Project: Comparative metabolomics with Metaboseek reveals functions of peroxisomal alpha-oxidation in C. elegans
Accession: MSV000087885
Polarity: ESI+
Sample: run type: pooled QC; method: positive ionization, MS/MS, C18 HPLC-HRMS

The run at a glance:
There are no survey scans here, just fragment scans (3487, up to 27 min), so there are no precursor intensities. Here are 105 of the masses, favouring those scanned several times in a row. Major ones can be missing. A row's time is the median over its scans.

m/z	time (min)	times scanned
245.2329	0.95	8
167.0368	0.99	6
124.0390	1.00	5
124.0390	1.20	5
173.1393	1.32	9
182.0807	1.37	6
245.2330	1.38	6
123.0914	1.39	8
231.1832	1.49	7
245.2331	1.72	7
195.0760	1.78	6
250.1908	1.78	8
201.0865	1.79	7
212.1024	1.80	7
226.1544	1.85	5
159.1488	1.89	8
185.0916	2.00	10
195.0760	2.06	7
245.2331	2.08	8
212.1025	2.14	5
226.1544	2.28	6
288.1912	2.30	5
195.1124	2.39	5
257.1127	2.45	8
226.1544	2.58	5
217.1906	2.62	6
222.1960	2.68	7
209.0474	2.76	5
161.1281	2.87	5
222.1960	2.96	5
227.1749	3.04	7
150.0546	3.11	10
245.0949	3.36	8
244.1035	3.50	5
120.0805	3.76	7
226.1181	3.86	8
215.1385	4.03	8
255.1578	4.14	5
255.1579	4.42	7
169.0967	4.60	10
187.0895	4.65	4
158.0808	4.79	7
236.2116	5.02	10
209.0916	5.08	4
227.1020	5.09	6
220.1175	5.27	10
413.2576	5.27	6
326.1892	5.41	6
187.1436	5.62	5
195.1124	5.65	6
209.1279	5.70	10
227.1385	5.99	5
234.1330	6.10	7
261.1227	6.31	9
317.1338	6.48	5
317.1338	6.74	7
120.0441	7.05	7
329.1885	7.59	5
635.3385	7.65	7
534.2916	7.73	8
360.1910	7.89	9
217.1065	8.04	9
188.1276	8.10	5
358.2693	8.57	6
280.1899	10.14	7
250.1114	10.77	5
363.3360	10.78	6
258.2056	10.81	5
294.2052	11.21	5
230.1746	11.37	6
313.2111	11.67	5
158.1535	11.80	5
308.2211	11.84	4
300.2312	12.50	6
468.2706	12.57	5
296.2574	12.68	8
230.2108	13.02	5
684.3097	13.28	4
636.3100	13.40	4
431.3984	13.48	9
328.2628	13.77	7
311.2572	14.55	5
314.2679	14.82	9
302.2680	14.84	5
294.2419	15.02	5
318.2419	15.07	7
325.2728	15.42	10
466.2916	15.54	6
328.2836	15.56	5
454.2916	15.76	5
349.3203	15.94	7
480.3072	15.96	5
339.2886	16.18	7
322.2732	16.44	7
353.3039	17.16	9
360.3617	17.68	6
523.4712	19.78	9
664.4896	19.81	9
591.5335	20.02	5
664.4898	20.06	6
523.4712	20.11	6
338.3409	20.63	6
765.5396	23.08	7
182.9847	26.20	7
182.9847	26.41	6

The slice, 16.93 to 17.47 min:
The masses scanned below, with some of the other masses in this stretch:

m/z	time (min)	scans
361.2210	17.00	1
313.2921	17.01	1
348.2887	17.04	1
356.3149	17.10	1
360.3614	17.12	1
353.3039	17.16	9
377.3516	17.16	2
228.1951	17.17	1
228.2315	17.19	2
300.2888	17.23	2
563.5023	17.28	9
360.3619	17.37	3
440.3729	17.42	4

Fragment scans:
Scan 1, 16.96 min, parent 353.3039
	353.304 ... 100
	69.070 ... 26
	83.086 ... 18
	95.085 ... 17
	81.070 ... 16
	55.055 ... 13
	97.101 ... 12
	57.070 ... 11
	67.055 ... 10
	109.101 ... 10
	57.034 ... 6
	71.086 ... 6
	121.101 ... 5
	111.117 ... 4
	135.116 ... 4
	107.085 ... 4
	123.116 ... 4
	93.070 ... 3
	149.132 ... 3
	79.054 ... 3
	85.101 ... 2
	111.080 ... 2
Ion formula C22H41O3+; adduct and structure open. Confidence 1.00. Class: Glycerolipids. Possibly formed in the source.
Fragment ions:
353.304 C22H41O3+ (precursor)
149.132 C11H17+
135.116 C10H15+
123.116 C9H15+
121.101 C9H13+
111.117 C8H15+
111.080 C7H11O+
109.101 C8H13+
107.085 C8H11+
97.101 C7H13+
95.085 C7H11+
93.070 C7H9+
85.101 C6H13+
83.086 C6H11+
81.070 C6H9+
79.054 C6H7+
71.086 C5H11+
69.070 C5H9+
67.055 C5H7+
57.070 C4H9+
57.034 C3H5O+
55.055 C4H7+

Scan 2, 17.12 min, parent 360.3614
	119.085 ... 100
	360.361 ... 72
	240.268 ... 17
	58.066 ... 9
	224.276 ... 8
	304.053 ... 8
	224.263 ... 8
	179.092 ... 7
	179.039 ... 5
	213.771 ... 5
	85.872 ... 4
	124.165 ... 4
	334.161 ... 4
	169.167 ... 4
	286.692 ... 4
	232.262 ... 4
Ion formula C25H46N+; adduct and structure open. Confidence 0.98.
Fragment ions:
360.361 C25H46N+ (precursor)
240.268 C16H34N+
119.085 C9H11+
58.066 C3H8N+

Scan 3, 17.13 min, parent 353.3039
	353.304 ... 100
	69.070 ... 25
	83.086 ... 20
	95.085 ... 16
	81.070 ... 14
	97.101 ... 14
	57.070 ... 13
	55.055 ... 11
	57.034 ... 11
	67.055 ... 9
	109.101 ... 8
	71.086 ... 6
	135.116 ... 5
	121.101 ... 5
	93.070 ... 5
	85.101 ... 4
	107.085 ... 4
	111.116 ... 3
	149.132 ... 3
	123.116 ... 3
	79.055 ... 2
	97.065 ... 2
Ion formula C22H41O3+; adduct and structure open. Confidence 1.00. Class: Glycerolipids.
Fragment ions:
353.304 C22H41O3+ (precursor)
149.132 C11H17+
135.116 C10H15+
123.116 C9H15+
121.101 C9H13+
111.116 C8H15+
109.101 C8H13+
107.085 C8H11+
97.101 C7H13+
97.065 C6H9O+
95.085 C7H11+
93.070 C7H9+
85.101 C6H13+
83.086 C6H11+
81.070 C6H9+
79.055 C6H7+
71.086 C5H11+
69.070 C5H9+
67.055 C5H7+
57.070 C4H9+
57.034 C3H5O+
55.055 C4H7+

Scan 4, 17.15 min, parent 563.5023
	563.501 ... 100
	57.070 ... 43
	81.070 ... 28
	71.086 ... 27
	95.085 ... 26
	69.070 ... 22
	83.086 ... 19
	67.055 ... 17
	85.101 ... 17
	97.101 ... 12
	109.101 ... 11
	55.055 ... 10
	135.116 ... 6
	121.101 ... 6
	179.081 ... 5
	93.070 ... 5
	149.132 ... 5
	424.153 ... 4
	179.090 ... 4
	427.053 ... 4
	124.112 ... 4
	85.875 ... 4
Likely formula C36H68O5 ([M+H-H2O]+, ion C36H67O4+). Confidence 0.93.
Fragment ions:
563.501 C36H67O4+ (precursor)
149.132 C11H17+
135.116 C10H15+
121.101 C9H13+
109.101 C8H13+
97.101 C7H13+
95.085 C7H11+
93.070 C7H9+
85.101 C6H13+
83.086 C6H11+
81.070 C6H9+
71.086 C5H11+
69.070 C5H9+
67.055 C5H7+
57.070 C4H9+
55.055 C4H7+

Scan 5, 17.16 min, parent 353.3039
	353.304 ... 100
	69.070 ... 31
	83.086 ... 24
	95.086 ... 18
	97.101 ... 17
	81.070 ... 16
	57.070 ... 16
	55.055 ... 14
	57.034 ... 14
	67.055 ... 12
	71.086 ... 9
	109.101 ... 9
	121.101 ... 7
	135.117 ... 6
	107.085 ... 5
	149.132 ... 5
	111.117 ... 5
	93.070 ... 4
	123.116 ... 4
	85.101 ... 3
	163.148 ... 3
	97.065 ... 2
Likely the lipid MG 19:1 (C22H42O4, [M+H-H2O]+). Confidence 0.86.
Fragment ions:
353.304 C22H41O3+ (precursor)
163.148 C12H19+
149.132 C11H17+
135.117 C10H15+
123.116 C9H15+
121.101 C9H13+
111.117 C8H15+
109.101 C8H13+
107.085 C8H11+
97.101 C7H13+
97.065 C6H9O+
95.086 C7H11+
93.070 C7H9+
85.101 C6H13+
83.086 C6H11+
81.070 C6H9+
71.086 C5H11+
69.070 C5H9+
67.055 C5H7+
57.070 C4H9+
57.034 C3H5O+
55.055 C4H7+

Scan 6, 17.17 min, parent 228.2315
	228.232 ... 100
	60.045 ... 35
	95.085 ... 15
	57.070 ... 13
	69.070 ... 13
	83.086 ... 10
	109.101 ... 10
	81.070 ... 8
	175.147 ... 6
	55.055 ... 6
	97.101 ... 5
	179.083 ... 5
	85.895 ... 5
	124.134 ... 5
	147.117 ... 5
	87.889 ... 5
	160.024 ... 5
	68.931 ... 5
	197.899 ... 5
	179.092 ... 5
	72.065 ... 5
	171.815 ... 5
Ion formula C14H30NO+; adduct and structure open. Confidence 0.95.
Fragment ions:
228.232 C14H30NO+ (precursor)
109.101 C8H13+
97.101 C7H13+
95.085 C7H11+
83.086 C6H11+
81.070 C6H9+
69.070 C5H9+
60.045 C2H6NO+
57.070 C4H9+
55.055 C4H7+

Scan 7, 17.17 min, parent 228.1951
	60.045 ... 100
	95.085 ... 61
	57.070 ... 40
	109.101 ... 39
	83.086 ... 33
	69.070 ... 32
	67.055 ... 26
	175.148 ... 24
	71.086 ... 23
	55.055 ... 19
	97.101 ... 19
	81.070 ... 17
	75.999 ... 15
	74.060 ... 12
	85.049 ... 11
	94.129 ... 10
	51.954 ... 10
Likely formula C13H25NO2 ([M+H]+, ion C13H26NO2+). Confidence 0.81.
Fragment ions:
175.148 C13H19+
109.101 C8H13+
97.101 C7H13+
95.085 C7H11+
83.086 C6H11+
81.070 C6H9+
74.060 C3H8NO+
71.086 C5H11+
69.070 C5H9+
67.055 C5H7+
60.045 C2H6NO+
57.070 C4H9+
55.055 C4H7+

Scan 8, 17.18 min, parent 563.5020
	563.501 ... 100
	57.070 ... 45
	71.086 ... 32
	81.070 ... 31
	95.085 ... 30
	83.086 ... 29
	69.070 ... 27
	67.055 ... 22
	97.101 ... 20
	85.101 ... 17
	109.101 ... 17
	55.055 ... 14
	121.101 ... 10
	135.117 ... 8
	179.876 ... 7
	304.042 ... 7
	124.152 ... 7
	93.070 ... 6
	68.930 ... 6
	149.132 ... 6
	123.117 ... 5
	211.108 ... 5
Likely formula C36H68O5 ([M+H-H2O]+, ion C36H67O4+). Confidence 0.93. Class: Glycerolipids.
Fragment ions:
563.501 C36H67O4+ (precursor)
149.132 C11H17+
135.117 C10H15+
123.117 C9H15+
121.101 C9H13+
109.101 C8H13+
97.101 C7H13+
95.085 C7H11+
93.070 C7H9+
85.101 C6H13+
83.086 C6H11+
81.070 C6H9+
71.086 C5H11+
69.070 C5H9+
67.055 C5H7+
57.070 C4H9+
55.055 C4H7+

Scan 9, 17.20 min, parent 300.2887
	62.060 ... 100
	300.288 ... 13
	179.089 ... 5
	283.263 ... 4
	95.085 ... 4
Level 3: NAE 16:0 | C18H37NO2 | [M+H]+. Branching and the place of the chain on the backbone are not determined.
Fragment ions:
300.288 C18H38NO2+ (precursor)
283.263 C18H35O2+
95.085 C7H11+
62.060 C2H8NO+

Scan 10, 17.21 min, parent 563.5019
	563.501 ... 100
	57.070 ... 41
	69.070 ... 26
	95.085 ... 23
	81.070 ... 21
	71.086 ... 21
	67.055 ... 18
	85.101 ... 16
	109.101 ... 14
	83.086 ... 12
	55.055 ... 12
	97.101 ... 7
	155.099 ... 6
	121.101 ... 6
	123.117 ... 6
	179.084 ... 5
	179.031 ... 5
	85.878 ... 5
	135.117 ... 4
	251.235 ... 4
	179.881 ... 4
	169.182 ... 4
Likely formula C36H68O5 ([M+H-H2O]+, ion C36H67O4+). Confidence 0.93. Class: Glycerolipids.
Fragment ions:
563.501 C36H67O4+ (precursor)
135.117 C10H15+
123.117 C9H15+
121.101 C9H13+
109.101 C8H13+
97.101 C7H13+
95.085 C7H11+
85.101 C6H13+
83.086 C6H11+
81.070 C6H9+
71.086 C5H11+
69.070 C5H9+
67.055 C5H7+
57.070 C4H9+
55.055 C4H7+

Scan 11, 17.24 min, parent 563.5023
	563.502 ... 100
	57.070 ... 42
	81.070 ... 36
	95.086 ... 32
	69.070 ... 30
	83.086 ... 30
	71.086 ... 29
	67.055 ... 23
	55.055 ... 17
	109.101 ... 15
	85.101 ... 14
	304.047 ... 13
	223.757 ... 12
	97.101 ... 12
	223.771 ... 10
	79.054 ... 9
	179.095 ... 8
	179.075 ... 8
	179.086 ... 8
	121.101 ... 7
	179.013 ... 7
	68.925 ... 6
Likely formula C36H68O5 ([M+H-H2O]+, ion C36H67O4+). Confidence 0.91. Class: Glycerolipids.
Fragment ions:
563.502 C36H67O4+ (precursor)
121.101 C9H13+
109.101 C8H13+
97.101 C7H13+
95.086 C7H11+
85.101 C6H13+
83.086 C6H11+
81.070 C6H9+
79.054 C6H7+
71.086 C5H11+
69.070 C5H9+
67.055 C5H7+
57.070 C4H9+
55.055 C4H7+

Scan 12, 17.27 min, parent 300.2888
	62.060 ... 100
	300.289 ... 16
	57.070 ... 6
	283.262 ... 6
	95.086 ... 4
Fragments are those of a N-acylethanolamine. Mass fits NAE 16:0, C18H37NO2, as [M+H]+.
Fragment ions:
300.289 C18H38NO2+ (precursor)
283.262 C18H35O2+
95.086 C7H11+
62.060 C2H8NO+
57.070 C4H9+

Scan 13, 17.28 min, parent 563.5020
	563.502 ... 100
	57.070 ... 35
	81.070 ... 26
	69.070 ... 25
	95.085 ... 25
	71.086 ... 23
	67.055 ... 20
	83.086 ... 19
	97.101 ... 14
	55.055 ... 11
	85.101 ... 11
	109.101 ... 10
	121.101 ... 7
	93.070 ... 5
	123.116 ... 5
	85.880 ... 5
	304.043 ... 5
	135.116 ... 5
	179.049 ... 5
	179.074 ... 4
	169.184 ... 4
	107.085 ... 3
Likely formula C36H68O5 ([M+H-H2O]+, ion C36H67O4+). Confidence 0.94. Class: Glycerolipids.
Fragment ions:
563.502 C36H67O4+ (precursor)
135.116 C10H15+
123.116 C9H15+
121.101 C9H13+
109.101 C8H13+
107.085 C8H11+
97.101 C7H13+
95.085 C7H11+
93.070 C7H9+
85.101 C6H13+
83.086 C6H11+
81.070 C6H9+
71.086 C5H11+
69.070 C5H9+
67.055 C5H7+
57.070 C4H9+
55.055 C4H7+

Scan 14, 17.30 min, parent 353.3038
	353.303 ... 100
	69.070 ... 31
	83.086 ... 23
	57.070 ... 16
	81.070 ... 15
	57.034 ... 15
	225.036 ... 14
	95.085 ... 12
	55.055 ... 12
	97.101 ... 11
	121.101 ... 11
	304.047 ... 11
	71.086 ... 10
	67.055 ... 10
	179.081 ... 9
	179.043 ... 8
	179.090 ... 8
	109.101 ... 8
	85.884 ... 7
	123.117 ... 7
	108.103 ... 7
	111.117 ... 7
Ion formula C22H41O3+; adduct and structure open. Confidence 0.98.
Fragment ions:
353.303 C22H41O3+ (precursor)
123.117 C9H15+
121.101 C9H13+
111.117 C8H15+
109.101 C8H13+
97.101 C7H13+
95.085 C7H11+
83.086 C6H11+
81.070 C6H9+
71.086 C5H11+
69.070 C5H9+
67.055 C5H7+
57.070 C4H9+
57.034 C3H5O+
55.055 C4H7+

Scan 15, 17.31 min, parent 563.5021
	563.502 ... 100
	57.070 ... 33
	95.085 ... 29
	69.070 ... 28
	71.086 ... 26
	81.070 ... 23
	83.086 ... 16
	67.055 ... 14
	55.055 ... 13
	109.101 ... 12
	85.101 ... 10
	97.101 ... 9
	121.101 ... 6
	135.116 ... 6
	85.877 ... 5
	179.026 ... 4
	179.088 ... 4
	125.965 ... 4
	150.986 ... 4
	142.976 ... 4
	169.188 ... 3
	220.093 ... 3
Likely formula C36H68O5 ([M+H-H2O]+, ion C36H67O4+). Confidence 0.92. Class: Glycerolipids.
Fragment ions:
563.502 C36H67O4+ (precursor)
135.116 C10H15+
121.101 C9H13+
109.101 C8H13+
97.101 C7H13+
95.085 C7H11+
85.101 C6H13+
83.086 C6H11+
81.070 C6H9+
71.086 C5H11+
69.070 C5H9+
67.055 C5H7+
57.070 C4H9+
55.055 C4H7+

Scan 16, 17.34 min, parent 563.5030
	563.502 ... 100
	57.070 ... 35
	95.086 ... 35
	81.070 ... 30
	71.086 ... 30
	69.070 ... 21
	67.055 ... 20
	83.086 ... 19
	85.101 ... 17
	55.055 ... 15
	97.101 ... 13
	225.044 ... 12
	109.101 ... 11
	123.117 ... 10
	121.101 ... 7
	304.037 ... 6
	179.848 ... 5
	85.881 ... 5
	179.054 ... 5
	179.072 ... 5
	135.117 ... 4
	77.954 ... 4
Likely formula C36H68O5 ([M+H-H2O]+, ion C36H67O4+). Confidence 0.92. Class: Glycerolipids.
Fragment ions:
563.502 C36H67O4+ (precursor)
135.117 C10H15+
123.117 C9H15+
121.101 C9H13+
109.101 C8H13+
97.101 C7H13+
95.086 C7H11+
85.101 C6H13+
83.086 C6H11+
81.070 C6H9+
71.086 C5H11+
69.070 C5H9+
67.055 C5H7+
57.070 C4H9+
55.055 C4H7+

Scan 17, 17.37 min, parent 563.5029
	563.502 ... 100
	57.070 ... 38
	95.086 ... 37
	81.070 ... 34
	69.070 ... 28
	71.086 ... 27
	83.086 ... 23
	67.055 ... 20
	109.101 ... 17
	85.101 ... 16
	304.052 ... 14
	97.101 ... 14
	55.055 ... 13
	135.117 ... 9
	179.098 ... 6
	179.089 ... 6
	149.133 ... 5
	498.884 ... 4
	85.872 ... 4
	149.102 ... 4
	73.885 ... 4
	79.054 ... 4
Likely formula C36H68O5 ([M+H-H2O]+, ion C36H67O4+). Confidence 0.92. Class: Glycerolipids.
Fragment ions:
563.502 C36H67O4+ (precursor)
149.133 C11H17+
135.117 C10H15+
109.101 C8H13+
97.101 C7H13+
95.086 C7H11+
85.101 C6H13+
83.086 C6H11+
81.070 C6H9+
79.054 C6H7+
71.086 C5H11+
69.070 C5H9+
67.055 C5H7+
57.070 C4H9+
55.055 C4H7+

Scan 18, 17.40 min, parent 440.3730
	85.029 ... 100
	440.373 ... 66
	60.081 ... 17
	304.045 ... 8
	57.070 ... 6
Ion formula C26H50NO4+; adduct and structure open. Confidence 1.00. Class: Fatty Acyls.
Fragment ions:
440.373 C26H50NO4+ (precursor)
85.029 C4H5O2+
60.081 C3H10N+
57.070 C4H9+

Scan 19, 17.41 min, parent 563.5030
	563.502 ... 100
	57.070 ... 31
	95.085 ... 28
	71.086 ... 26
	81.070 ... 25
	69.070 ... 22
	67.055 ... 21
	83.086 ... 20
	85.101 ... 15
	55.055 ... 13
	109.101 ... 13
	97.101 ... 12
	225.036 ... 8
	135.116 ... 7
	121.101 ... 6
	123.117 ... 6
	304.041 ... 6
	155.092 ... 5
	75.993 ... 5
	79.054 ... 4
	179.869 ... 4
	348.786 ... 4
Likely formula C36H68O5 ([M+H-H2O]+, ion C36H67O4+). Confidence 0.92. Class: Glycerolipids.
Fragment ions:
563.502 C36H67O4+ (precursor)
135.116 C10H15+
123.117 C9H15+
121.101 C9H13+
109.101 C8H13+
97.101 C7H13+
95.085 C7H11+
85.101 C6H13+
83.086 C6H11+
81.070 C6H9+
79.054 C6H7+
71.086 C5H11+
69.070 C5H9+
67.055 C5H7+
57.070 C4H9+
55.055 C4H7+

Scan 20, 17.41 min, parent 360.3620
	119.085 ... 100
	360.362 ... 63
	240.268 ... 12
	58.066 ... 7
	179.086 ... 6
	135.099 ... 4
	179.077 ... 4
Ion formula C25H46N+; adduct and structure open. Confidence 0.97.
Fragment ions:
360.362 C25H46N+ (precursor)
240.268 C16H34N+
119.085 C9H11+
58.066 C3H8N+

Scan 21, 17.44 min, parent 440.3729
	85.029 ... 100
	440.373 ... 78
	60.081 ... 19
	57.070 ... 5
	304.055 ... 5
Ion formula C26H50NO4+; adduct and structure open. Confidence 1.00. Class: Fatty Acyls.
Fragment ions:
440.373 C26H50NO4+ (precursor)
85.029 C4H5O2+
60.081 C3H10N+
57.070 C4H9+

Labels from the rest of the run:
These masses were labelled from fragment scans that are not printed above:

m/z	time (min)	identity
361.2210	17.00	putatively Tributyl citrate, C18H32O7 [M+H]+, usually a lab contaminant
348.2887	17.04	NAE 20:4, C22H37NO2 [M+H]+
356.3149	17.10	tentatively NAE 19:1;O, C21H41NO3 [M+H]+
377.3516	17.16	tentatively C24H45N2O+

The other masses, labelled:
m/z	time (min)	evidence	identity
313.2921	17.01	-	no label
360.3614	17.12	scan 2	C25H46N+
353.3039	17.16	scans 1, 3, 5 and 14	likely MG 19:1, C22H42O4 [M+H-H2O]+
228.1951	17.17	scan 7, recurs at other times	probably C13H25NO2 [M+H]+ (perhaps background, or a peak's tail)
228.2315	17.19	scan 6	C14H30NO+
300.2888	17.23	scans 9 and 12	NAE 16:0, C18H37NO2 [M+H]+
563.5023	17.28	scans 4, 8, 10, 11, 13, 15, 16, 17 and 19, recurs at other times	probably C36H68O5 [M+H-H2O]+ (perhaps background, or a peak's tail)
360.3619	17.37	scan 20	C25H46N+
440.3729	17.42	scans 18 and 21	C26H50NO4+